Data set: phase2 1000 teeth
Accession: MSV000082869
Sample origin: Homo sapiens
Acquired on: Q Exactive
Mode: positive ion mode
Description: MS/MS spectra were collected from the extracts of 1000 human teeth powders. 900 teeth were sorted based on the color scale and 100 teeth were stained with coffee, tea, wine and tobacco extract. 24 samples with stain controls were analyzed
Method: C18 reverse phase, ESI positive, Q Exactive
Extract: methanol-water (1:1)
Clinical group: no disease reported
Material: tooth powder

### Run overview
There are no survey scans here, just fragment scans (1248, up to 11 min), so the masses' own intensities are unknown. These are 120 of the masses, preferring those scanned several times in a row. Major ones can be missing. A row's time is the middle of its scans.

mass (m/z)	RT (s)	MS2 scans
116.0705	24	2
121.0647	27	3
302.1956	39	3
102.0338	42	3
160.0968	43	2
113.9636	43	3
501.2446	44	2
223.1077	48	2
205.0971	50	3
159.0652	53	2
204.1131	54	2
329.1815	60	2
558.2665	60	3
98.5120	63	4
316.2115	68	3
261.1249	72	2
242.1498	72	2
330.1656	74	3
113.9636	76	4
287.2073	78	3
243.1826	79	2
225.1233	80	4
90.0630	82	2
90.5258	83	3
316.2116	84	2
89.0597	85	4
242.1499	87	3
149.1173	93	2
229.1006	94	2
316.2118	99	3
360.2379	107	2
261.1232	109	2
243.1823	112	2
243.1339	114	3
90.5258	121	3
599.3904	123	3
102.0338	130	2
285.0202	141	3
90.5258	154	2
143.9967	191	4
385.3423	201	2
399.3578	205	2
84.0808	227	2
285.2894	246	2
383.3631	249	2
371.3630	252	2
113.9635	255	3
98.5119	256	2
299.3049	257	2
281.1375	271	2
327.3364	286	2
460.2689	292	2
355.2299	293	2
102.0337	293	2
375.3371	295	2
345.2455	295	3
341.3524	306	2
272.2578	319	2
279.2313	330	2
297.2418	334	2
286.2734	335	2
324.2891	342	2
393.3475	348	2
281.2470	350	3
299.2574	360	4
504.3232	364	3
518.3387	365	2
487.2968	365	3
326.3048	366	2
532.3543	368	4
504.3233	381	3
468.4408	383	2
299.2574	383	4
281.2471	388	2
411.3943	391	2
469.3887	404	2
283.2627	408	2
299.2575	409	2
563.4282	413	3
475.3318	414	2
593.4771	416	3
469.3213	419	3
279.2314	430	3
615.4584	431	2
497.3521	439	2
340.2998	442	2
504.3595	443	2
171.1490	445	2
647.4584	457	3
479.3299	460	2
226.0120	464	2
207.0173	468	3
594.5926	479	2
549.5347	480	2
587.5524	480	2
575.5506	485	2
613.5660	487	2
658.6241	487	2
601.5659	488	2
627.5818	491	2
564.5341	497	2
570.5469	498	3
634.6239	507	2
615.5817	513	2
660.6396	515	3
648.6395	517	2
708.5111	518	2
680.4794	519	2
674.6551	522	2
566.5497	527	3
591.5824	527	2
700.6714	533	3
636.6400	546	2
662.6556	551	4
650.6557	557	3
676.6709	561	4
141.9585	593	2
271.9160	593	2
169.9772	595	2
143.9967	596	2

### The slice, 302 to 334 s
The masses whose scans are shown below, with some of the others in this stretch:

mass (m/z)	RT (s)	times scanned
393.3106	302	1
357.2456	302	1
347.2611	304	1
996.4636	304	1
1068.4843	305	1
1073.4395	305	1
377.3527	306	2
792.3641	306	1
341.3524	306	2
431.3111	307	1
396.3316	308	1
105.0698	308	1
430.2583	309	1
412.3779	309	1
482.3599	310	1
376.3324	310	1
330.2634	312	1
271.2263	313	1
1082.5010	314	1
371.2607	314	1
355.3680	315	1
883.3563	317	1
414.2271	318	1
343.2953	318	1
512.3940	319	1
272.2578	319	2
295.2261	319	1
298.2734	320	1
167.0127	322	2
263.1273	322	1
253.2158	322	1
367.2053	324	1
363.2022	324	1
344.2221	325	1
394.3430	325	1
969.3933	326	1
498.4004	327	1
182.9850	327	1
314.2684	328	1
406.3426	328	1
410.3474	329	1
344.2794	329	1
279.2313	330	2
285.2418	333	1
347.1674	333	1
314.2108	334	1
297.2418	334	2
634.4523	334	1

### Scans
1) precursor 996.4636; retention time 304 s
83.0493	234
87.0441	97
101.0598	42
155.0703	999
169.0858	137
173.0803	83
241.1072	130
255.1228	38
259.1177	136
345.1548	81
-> Fragments with one fitting formula: 155.0703 C8H11O3+, 87.0441 C4H7O2+, 83.0493 C5H7O+.

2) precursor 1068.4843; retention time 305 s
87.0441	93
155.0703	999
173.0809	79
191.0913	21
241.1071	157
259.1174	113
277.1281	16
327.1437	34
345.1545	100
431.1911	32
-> Ion C48H78NO25+, likely [M+NH4]+ of C48H74O25; structure open. Class: Carboxylic acids and derivatives.
Structure candidates for C48H74O25 [M+NH4]+, most likely first: CC(O)CC(=O)OC(C)CC(=O)OC(C)CC(=O)OC(C)CC(=O)OC(C)CC(=O)OC(C)CC(=O)OC(C)CC(=O)OC(C)CC(=O)OC(C)CC(=O)OC(C)CC(=O)OC(C)CC(=O)OC(C)CC(=O)O (in silico): 0.21; something else: 0.79
Annotated peaks: 87.0441 = C4H7O2+; 155.0703 = C8H11O3+; 173.0809 = C8H13O4+; 241.1071 = C12H17O5+; 259.1174 = C12H19O6+; 345.1545 = C16H25O8+

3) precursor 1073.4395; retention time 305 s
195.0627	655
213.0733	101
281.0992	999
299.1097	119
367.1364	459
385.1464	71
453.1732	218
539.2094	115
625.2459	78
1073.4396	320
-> Elutes with scan 2, and together they fit one molecule, C48H74O25, as [M+NH4]+ there and [M+Na]+ here. That would make the ion C48H74NaO25+.
Structure candidates for C48H74O25 [M+Na]+, most likely first: CC(O)CC(=O)OC(C)CC(=O)OC(C)CC(=O)OC(C)CC(=O)OC(C)CC(=O)OC(C)CC(=O)OC(C)CC(=O)OC(C)CC(=O)OC(C)CC(=O)OC(C)CC(=O)OC(C)CC(=O)OC(C)CC(=O)O (in silico): 0.22; something else: 0.78
Annotated peaks: 195.0627 = C8H12NaO4+; 213.0733 = C8H14NaO5+; 281.0992 = C12H18NaO6+; 299.1097 = C12H20NaO7+; 367.1364 = C16H24NaO8+; 385.1464 = C16H26NaO9+; 453.1732 = C20H30NaO10+; 625.2459 = C28H42NaO14+; 1073.4396 = C48H74NaO25+ (precursor)

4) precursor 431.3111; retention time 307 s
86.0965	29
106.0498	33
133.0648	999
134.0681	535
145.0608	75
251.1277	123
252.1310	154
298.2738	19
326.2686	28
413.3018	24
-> Ion C22H43N2O6+, likely [M+H]+ of C22H42N2O6; structure open. Class: Carboxylic acids and derivatives.
Structure candidates for C22H42N2O6 [M+H]+, most likely first: N-3-hydroxy-13-methyl-hexadecanoyl glycyl-serine, CC(C)CCCCCCCCCCCC(O)CC(=O)NCC(=O)NC(CO)C(=O)O: 0.18; CCCCCCCCCCCCCCC(O)CC(=O)NCC(=O)NC(CO)C(=O)O (in silico): 0.06; something else: 0.76
Annotated peaks: 133.0648 = C9H9O+; 145.0608 = C5H9N2O3+

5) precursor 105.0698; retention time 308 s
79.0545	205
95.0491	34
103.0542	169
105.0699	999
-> Ion formula C8H9+; adduct and structure open.
Annotated peaks: 79.0545 = C6H7+; 105.0699 = C8H9+ (precursor)

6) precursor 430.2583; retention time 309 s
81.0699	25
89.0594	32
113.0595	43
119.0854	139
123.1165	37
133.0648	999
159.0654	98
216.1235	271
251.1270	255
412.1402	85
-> Ion formula probably C25H36NO5+.
Annotated peaks: 113.0595 = C6H9O2+; 119.0854 = C9H11+; 133.0648 = C9H9O+; 159.0654 = C7H11O4+; 216.1235 = C10H18NO4+; 251.1270 = C14H19O4+

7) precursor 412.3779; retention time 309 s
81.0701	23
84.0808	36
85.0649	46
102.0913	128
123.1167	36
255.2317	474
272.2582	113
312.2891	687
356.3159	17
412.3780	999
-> Ion C25H50NO3+, likely [M+H]+ of C25H49NO3; structure open. Class: Fatty Acyls.
Structure candidates for C25H49NO3 [M+H]+, most likely first: CCCCCCCCCCCCCC(=O)OCCN1C(C)(C)CC(O)CC1(C)C (in silico): 0.18; something else: 0.82
Annotated peaks: 84.0808 = C5H10N+; 85.0649 = C5H9O+; 102.0913 = C5H12NO+; 123.1167 = C9H15+; 255.2317 = C16H31O2+; 272.2582 = C16H34NO2+; 312.2891 = C19H38NO2+; 412.3780 = C25H50NO3+ (precursor)

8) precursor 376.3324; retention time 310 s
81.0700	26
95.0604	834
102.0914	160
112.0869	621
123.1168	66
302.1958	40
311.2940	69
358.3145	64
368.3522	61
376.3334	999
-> Ion C23H42N3O+, likely [M+H]+ of C23H41N3O; structure open. Class: Fatty Acyls.
Annotated peaks: 95.0604 = C5H7N2+; 102.0914 = C5H12NO+; 112.0869 = C5H10N3+; 123.1168 = C9H15+; 376.3334 = C23H42N3O+ (precursor)

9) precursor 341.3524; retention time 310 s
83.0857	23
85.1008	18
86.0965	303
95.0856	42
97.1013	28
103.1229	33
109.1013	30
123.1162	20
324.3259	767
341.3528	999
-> Ion C21H45N2O+, likely [M+H]+ of C21H44N2O; structure open. Class: Fatty Acyls.
Structure candidates for C21H44N2O [M+H]+, most likely first: N-(5-aminopentyl)hexadecanamide, CCCCCCCCCCCCCCCC(=O)NCCCCCN (in silico): 0.12; something else: 0.88
Annotated peaks: 86.0965 = C5H12N+; 95.0856 = C7H11+; 103.1229 = C5H15N2+; 324.3259 = C21H42NO+; 341.3528 = C21H45N2O+ (precursor)

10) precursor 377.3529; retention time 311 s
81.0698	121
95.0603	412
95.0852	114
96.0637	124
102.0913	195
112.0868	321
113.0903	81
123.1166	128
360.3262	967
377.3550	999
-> Mass differences fit NH3 to 360.3262. Fragments with one fitting formula: 123.1166 C9H15+, 112.0868 C5H10N3+, 102.0913 C5H12NO+, 95.0852 C7H11+, 95.0603 C5H7N2+, 81.0698 C6H9+.

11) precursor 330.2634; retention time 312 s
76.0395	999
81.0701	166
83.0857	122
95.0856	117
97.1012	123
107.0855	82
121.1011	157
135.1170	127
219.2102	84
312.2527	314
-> Ion formula C18H36NO4+; adduct and structure open. Class: Carboxylic acids and derivatives.
Annotated peaks: 76.0395 = C2H6NO2+; 81.0701 = C6H9+; 83.0857 = C6H11+; 95.0856 = C7H11+; 97.1012 = C7H13+; 107.0855 = C8H11+; 121.1011 = C9H13+; 135.1170 = C10H15+; 219.2102 = C16H27+; 312.2527 = C18H34NO3+

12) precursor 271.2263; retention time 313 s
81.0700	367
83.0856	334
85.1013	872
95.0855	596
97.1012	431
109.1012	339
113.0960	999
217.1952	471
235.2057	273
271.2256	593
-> Ion C16H31O3+, likely [M+H]+ of C16H30O3; structure open.
Structure candidates for C16H30O3 [M+H]+, most likely first: 10-keto palmitic acid, CCCCCCC(=O)CCCCCCCCC(=O)O: 0.27; something else: 0.73
Annotated peaks: 81.0700 = C6H9+; 83.0856 = C6H11+; 85.1013 = C6H13+; 95.0855 = C7H11+; 97.1012 = C7H13+; 109.1012 = C8H13+; 113.0960 = C7H13O+; 217.1952 = C16H25+; 235.2057 = C16H27O+; 271.2256 = C16H31O3+ (precursor)

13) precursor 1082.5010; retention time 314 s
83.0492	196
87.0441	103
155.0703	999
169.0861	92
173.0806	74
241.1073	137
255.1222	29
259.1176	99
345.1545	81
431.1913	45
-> Ion formula probably C49H80NO25+.
Annotated peaks: 83.0492 = C5H7O+; 87.0441 = C4H7O2+; 155.0703 = C8H11O3+; 169.0861 = C9H13O3+; 173.0806 = C8H13O4+; 241.1073 = C12H17O5+; 259.1176 = C12H19O6+; 345.1545 = C16H25O8+; 431.1913 = C20H31O10+

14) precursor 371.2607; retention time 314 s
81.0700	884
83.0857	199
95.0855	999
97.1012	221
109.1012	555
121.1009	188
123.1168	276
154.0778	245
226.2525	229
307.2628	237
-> Fragments with one fitting formula: 123.1168 C9H15+, 121.1009 C9H13+, 109.1012 C8H13+, 97.1012 C7H13+, 95.0855 C7H11+, 83.0857 C6H11+, 81.0700 C6H9+. Formula candidates: C21H39O3S+, score 0.48.

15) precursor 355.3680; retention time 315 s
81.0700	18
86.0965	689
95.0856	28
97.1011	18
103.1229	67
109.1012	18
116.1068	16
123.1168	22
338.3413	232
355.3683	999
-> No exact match. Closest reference: a known compound, CCCCCCCCCCCCCCC(=O)NCCCCCN ([M+H]+ 327.3370), shifted by +28.0313 (+C2H4). Ion C22H47N2O+, neutral C22H46N2O. Most simply C2H4 more (chain two carbons longer, or two methyls), position undetermined.
Annotated peaks: 81.0700 = C6H9+; 86.0965 = C5H12N+; 95.0856 = C7H11+; 97.1011 = C7H13+; 103.1229 = C5H15N2+; 109.1012 = C8H13+; 123.1168 = C9H15+; 338.3413 = C22H44NO+; 355.3683 = C22H47N2O+ (precursor)

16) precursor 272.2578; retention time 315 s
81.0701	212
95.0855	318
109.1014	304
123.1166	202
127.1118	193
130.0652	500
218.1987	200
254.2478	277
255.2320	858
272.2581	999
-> [M+H]+ of C16H33NO2; a weak lead is Myristoyl Ethanolamide, CCCCCCCCCCCCCC(=O)NCCO or something close to it. Class: Organonitrogen compounds.
Annotated peaks: 81.0701 = C6H9+; 95.0855 = C7H11+; 109.1014 = C8H13+; 123.1166 = C9H15+; 127.1118 = C8H15O+; 254.2478 = C16H32NO+; 255.2320 = C16H31O2+; 272.2581 = C16H34NO2+ (precursor)

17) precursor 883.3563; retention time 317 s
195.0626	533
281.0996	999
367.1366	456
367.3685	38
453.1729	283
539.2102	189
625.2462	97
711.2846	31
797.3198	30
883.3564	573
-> Ion C40H60NaO20+, likely [M+Na]+ of C40H60O20; structure open. Class: Carboxylic acids and derivatives.
Structure candidates for C40H60O20 [M+Na]+, most likely first: CC1CC(=O)OC(C)CC(=O)OC(C)CC(=O)OC(C)CC(=O)OC(C)CC(=O)OC(C)CC(=O)OC(C)CC(=O)OC(C)CC(=O)OC(C)CC(=O)OC(C)CC(=O)O1 (in silico): 0.17; something else: 0.83
Annotated peaks: 195.0626 = C8H12NaO4+; 281.0996 = C12H18NaO6+; 367.1366 = C16H24NaO8+; 453.1729 = C20H30NaO10+; 883.3564 = C40H60NaO20+ (precursor)

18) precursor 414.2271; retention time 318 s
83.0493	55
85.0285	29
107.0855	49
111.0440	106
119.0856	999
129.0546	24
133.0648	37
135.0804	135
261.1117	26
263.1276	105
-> Ion formula C24H32NO5+; adduct and structure open.
Annotated peaks: 83.0493 = C5H7O+; 107.0855 = C8H11+; 111.0440 = C6H7O2+; 119.0856 = C9H11+; 135.0804 = C9H11O+; 263.1276 = C15H19O4+

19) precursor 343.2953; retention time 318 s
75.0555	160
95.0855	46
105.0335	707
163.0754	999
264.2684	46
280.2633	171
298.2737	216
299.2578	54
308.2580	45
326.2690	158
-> Ion formula C19H39N2O3+; adduct and structure open.
Annotated peaks: 75.0555 = C2H7N2O+; 95.0855 = C7H11+; 105.0335 = C7H5O+; 163.0754 = C10H11O2+; 264.2684 = C18H34N+; 280.2633 = C18H34NO+; 298.2737 = C18H36NO2+; 299.2578 = C18H35O3+; 308.2580 = C19H34NO2+; 326.2690 = C19H36NO3+

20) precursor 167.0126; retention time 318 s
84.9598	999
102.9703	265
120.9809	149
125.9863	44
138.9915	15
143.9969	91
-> Likely inorganic or metal-containing ion.

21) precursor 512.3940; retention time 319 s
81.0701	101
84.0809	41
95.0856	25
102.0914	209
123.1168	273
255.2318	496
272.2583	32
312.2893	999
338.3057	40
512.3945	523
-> Ion formula probably C29H54NO6+.
Annotated peaks: 81.0701 = C6H9+; 84.0809 = C5H10N+; 102.0914 = C5H12NO+; 123.1168 = C9H15+; 255.2318 = C16H31O2+; 312.2893 = C19H38NO2+; 338.3057 = C21H40NO2+; 512.3945 = C29H54NO6+ (precursor)

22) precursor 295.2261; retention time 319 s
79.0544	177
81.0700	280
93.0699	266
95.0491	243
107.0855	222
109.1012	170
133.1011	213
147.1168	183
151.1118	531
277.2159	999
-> A weak lead: FA 18:3;O, C18H30O3, [M+H]+.
Annotated peaks: 79.0544 = C6H7+; 81.0700 = C6H9+; 93.0699 = C7H9+; 95.0491 = C6H7O+; 107.0855 = C8H11+; 109.1012 = C8H13+; 133.1011 = C10H13+; 147.1168 = C11H15+; 151.1118 = C10H15O+; 277.2159 = C18H29O2+

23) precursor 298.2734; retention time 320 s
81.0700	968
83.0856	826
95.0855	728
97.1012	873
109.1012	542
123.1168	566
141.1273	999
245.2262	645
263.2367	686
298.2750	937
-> Ion formula C18H36NO2+; adduct and structure open. Class: Fatty Acyls.
Annotated peaks: 81.0700 = C6H9+; 83.0856 = C6H11+; 95.0855 = C7H11+; 97.1012 = C7H13+; 109.1012 = C8H13+; 123.1168 = C9H15+; 141.1273 = C9H17O+; 245.2262 = C18H29+; 263.2367 = C18H31O+; 298.2750 = C18H36NO2+ (precursor)

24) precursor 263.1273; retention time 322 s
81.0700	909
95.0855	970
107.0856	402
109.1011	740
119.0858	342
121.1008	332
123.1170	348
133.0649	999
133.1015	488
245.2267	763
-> Ion formula C15H19O4+; adduct and structure open.
Annotated peaks: 81.0700 = C6H9+; 95.0855 = C7H11+; 107.0856 = C8H11+; 109.1011 = C8H13+; 119.0858 = C9H11+; 121.1008 = C9H13+; 123.1170 = C9H15+; 133.0649 = C9H9O+; 133.1015 = C10H13+

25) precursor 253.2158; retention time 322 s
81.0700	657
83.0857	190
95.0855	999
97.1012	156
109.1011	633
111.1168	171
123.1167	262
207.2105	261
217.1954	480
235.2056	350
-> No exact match. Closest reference: FA 20:2 ([M+H]+ 309.2788), shifted by -56.0626 (-C4H8). So [M+H]+ of C16H28O2. Probably C4H8 fewer (shorter chain); the site is not known. Treat the relationship as a lead only.
Annotated peaks: 81.0700 = C6H9+; 83.0857 = C6H11+; 95.0855 = C7H11+; 97.1012 = C7H13+; 109.1011 = C8H13+; 111.1168 = C8H15+; 123.1167 = C9H15+; 217.1954 = C16H25+; 235.2056 = C16H27O+

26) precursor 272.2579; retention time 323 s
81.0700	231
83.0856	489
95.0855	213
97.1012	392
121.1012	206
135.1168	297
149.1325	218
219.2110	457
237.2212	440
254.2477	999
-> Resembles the [M+H]+ spectrum of 16-hydroxypalmitic acid (O=C(O)CCCCCCCCCCCCCCCO, m/z 273.2424); the precursor differs by +HN -O. Formula C16H33NO2, [M+H]+. Reads as O replaced by NH (such as acid to amide). The scaffold is a hypothesis.
Annotated peaks: 81.0700 = C6H9+; 83.0856 = C6H11+; 95.0855 = C7H11+; 97.1012 = C7H13+; 121.1012 = C9H13+; 135.1168 = C10H15+; 149.1325 = C11H17+; 219.2110 = C16H27+; 237.2212 = C16H29O+; 254.2477 = C16H32NO+

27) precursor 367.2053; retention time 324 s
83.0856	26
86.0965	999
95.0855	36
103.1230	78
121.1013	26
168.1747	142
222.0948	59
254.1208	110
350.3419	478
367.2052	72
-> Fragments with one fitting formula: 168.1747 C11H22N+, 103.1230 C5H15N2+, 86.0965 C5H12N+. Commonly read as 86.0965 (leucine or isoleucine immonium), though other structures fit.

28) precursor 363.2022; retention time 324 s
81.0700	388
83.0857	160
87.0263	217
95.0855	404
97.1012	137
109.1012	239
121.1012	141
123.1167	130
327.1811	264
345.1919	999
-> Mass differences fit H2O to 345.1919, 2 H2O to 327.1811. Formula candidates: C18H27N4O4+, score 0.52; C17H31O8+, score 0.45. If right, neutral C18H26N4O4, [M+H]+. Under C18H27N4O4+: assigned ions: 345.1919 C18H25N4O3+, 327.1811 C18H23N4O2+, 123.1167 C9H15+, 121.1012 C9H13+, 109.1012 C8H13+, 97.1012 C7H13+, 95.0855 C7H11+, 83.0857 C6H11+, 81.0700 C6H9+.

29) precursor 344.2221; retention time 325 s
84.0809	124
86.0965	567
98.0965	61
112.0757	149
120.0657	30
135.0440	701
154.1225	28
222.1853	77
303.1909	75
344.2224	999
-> Neutral formula C21H29NO3 ([M+H]+); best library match Piperolein B, SMILES O=C(CCCCCCC=Cc1ccc2c(c1)OCO2)N1CCCCC1. Class: Organoheterocyclic compounds > Benzodioxoles.
Annotated peaks: 84.0809 = C5H10N+ tetrahydropyridinium (piperidine type); 86.0965 = C5H12N+ (piece *N1CCCCC1); 98.0965 = C6H12N+; 112.0757 = C6H10NO+ (piece *C(=O)N1CCCCC1); 135.0440 = C8H7O2+; 154.1225 = C9H16NO+ (piece *CCCC(=O)N1CCCCC1); 222.1853 = C14H24NO+ (piece *C=CCCCCCCC(=O)N1CCCCC1); 344.2224 = C21H30NO3+ (precursor)

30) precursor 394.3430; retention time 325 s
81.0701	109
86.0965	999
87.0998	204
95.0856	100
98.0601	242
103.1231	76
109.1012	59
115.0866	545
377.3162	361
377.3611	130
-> Ion formula probably C23H44N3O2+.
Annotated peaks: 81.0701 = C6H9+; 86.0965 = C5H12N+; 95.0856 = C7H11+; 98.0601 = C5H8NO+; 103.1231 = C5H15N2+; 109.1012 = C8H13+; 115.0866 = C5H11N2O+; 377.3162 = C23H41N2O2+

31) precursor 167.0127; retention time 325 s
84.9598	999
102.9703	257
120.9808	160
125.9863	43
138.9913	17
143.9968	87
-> Likely inorganic or metal-containing ion.

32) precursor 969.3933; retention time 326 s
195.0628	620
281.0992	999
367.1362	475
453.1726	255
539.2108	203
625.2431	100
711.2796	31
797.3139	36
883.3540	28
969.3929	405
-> Ion C44H66NaO22+, likely [M+Na]+ of C44H66O22; structure open.
Structure candidates for C44H66O22 [M+Na]+, most likely first: CC1CC(=O)OC(C)CC(=O)OC(C)CC(=O)OC(C)CC(=O)OC(C)CC(=O)OC(C)CC(=O)OC(C)CC(=O)OC(C)CC(=O)OC(C)CC(=O)OC(C)CC(=O)OC(C)CC(=O)O1 (in silico): 0.20; something else: 0.80
Annotated peaks: 195.0628 = C8H12NaO4+; 281.0992 = C12H18NaO6+; 367.1362 = C16H24NaO8+; 453.1726 = C20H30NaO10+; 969.3929 = C44H66NaO22+ (precursor)

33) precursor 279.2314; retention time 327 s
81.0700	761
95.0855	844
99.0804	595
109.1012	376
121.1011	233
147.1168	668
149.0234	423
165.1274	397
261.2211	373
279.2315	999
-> Ion formula C18H31O2+; adduct and structure open. Class: Fatty Acyls.
Annotated peaks: 81.0700 = C6H9+; 95.0855 = C7H11+; 99.0804 = C6H11O+; 109.1012 = C8H13+; 121.1011 = C9H13+; 147.1168 = C11H15+; 165.1274 = C11H17O+; 261.2211 = C18H29O+; 279.2315 = C18H31O2+ (precursor)

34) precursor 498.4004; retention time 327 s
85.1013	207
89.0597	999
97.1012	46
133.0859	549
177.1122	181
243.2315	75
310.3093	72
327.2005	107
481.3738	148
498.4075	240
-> [M+NH4]+ of C25H52O8; a weak lead is CCCCCCCCCCCOCCOCCOCCOCCOCCOCCOCCO or something close to it. Class: Organooxygen compounds.
Annotated peaks: 85.1013 = C6H13+; 89.0597 = C4H9O2+; 97.1012 = C7H13+; 133.0859 = C6H13O3+; 177.1122 = C8H17O4+; 243.2315 = C15H31O2+; 327.2005 = C14H31O8+; 481.3738 = C25H53O8+

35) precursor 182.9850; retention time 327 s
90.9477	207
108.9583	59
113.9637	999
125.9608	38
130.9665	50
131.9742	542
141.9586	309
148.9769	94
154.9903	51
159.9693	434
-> Likely inorganic or metal-containing ion.

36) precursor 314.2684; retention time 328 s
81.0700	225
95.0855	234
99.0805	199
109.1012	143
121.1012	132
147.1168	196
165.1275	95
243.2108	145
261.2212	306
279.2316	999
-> Ion formula C18H36NO3+; adduct and structure open.
Annotated peaks: 81.0700 = C6H9+; 95.0855 = C7H11+; 99.0805 = C6H11O+; 109.1012 = C8H13+; 121.1012 = C9H13+; 147.1168 = C11H15+; 165.1275 = C11H17O+; 243.2108 = C18H27+; 261.2212 = C18H29O+; 279.2316 = C18H31O2+

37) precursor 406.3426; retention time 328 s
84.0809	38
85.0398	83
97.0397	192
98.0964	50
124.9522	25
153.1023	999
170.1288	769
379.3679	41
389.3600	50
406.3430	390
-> Formula candidates: C24H44N3O2+, score 0.84. If right, neutral C24H43N3O2, [M+H]+. Under C24H44N3O2+: assigned ions: 170.1288 C8H16N3O+, 153.1023 C8H13N2O+, 98.0964 C6H12N+, 97.0397 C4H5N2O+, 85.0398 C3H5N2O+.

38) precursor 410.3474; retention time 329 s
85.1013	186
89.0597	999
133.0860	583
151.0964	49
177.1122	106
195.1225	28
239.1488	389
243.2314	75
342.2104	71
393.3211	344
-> [M+NH4]+ of C21H44O6; a weak lead is 2-[2-[2-[2-(2-undecoxyethoxy)ethoxy]ethoxy]ethoxy]ethanol, CCCCCCCCCCCOCCOCCOCCOCCOCCO or something close to it. Class: Organooxygen compounds.
Annotated peaks: 85.1013 = C6H13+; 151.0964 = C6H15O4+; 239.1488 = C10H23O6+; 393.3211 = C21H45O6+

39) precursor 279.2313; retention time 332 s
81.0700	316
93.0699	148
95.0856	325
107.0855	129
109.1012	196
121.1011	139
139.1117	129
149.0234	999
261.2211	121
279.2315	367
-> Ion formula C18H31O2+; adduct and structure open. Class: Fatty Acyls.
Annotated peaks: 81.0700 = C6H9+; 93.0699 = C7H9+; 95.0856 = C7H11+; 107.0855 = C8H11+; 109.1012 = C8H13+; 121.1011 = C9H13+; 139.1117 = C9H15O+; 261.2211 = C18H29O+; 279.2315 = C18H31O2+ (precursor)

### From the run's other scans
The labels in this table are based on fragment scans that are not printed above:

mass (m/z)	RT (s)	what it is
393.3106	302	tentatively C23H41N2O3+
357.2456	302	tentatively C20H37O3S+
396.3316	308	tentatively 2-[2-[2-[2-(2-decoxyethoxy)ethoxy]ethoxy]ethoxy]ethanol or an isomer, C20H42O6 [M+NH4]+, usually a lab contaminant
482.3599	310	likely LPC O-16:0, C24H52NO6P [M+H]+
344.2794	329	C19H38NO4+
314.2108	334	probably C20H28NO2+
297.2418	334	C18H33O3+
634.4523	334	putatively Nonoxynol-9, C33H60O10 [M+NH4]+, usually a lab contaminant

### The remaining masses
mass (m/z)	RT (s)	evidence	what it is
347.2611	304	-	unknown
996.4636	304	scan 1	unknown
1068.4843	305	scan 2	probably C48H74O25 [M+NH4]+
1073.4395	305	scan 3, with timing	probably [M+Na]+ of the molecule that gives 1068.4843 (C48H74O25)
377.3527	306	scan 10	unknown
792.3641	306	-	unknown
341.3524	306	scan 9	probably C21H44N2O [M+H]+
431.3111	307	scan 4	probably C22H42N2O6 [M+H]+
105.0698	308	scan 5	C8H9+
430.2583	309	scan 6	tentatively C25H36NO5+
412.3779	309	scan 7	probably C25H49NO3 [M+H]+
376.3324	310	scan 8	probably C23H41N3O [M+H]+
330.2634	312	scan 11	C18H36NO4+
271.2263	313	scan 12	probably C16H30O3 [M+H]+
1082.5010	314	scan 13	tentatively C49H80NO25+
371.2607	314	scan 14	unknown
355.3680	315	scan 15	probably C22H46N2O [M+H]+
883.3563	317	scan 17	probably C40H60O20 [M+Na]+
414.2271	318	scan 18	C24H32NO5+
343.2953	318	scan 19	C19H39N2O3+
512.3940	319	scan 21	tentatively C29H54NO6+
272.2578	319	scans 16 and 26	tentatively Myristoyl Ethanolamide or an isomer, C16H33NO2 [M+H]+
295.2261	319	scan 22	tentatively FA 18:3;O, C18H30O3 [M+H]+
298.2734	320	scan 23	C18H36NO2+
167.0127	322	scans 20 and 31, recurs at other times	probably an inorganic or metal-containing ion (perhaps background, or a peak's tail)
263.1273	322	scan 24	C15H19O4+
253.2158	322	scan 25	probably C16H28O2 [M+H]+
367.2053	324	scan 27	unknown
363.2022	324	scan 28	unknown
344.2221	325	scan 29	putatively Piperolein B, C21H29NO3 [M+H]+
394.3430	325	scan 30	tentatively C23H44N3O2+
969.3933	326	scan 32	probably C44H66O22 [M+Na]+
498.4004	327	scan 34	tentatively CCCCCCCCCCCOCCOCCOCCOCCOCCOCCOCCO or an isomer, C25H52O8 [M+NH4]+, usually a lab contaminant
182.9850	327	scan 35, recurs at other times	probably an inorganic or metal-containing ion (perhaps background, or a peak's tail)
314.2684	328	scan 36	C18H36NO3+
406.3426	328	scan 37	unknown
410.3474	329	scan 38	tentatively 2-[2-[2-[2-(2-undecoxyethoxy)ethoxy]ethoxy]ethoxy]ethanol or an isomer, C21H44O6 [M+NH4]+, usually a lab contaminant
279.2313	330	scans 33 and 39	C18H31O2+
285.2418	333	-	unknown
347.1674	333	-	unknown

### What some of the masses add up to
- At 305 s, 2 masses probably come from one molecule, C48H74O25: 1068.4843 [M+NH4]+ and 1073.4395 [M+Na]+.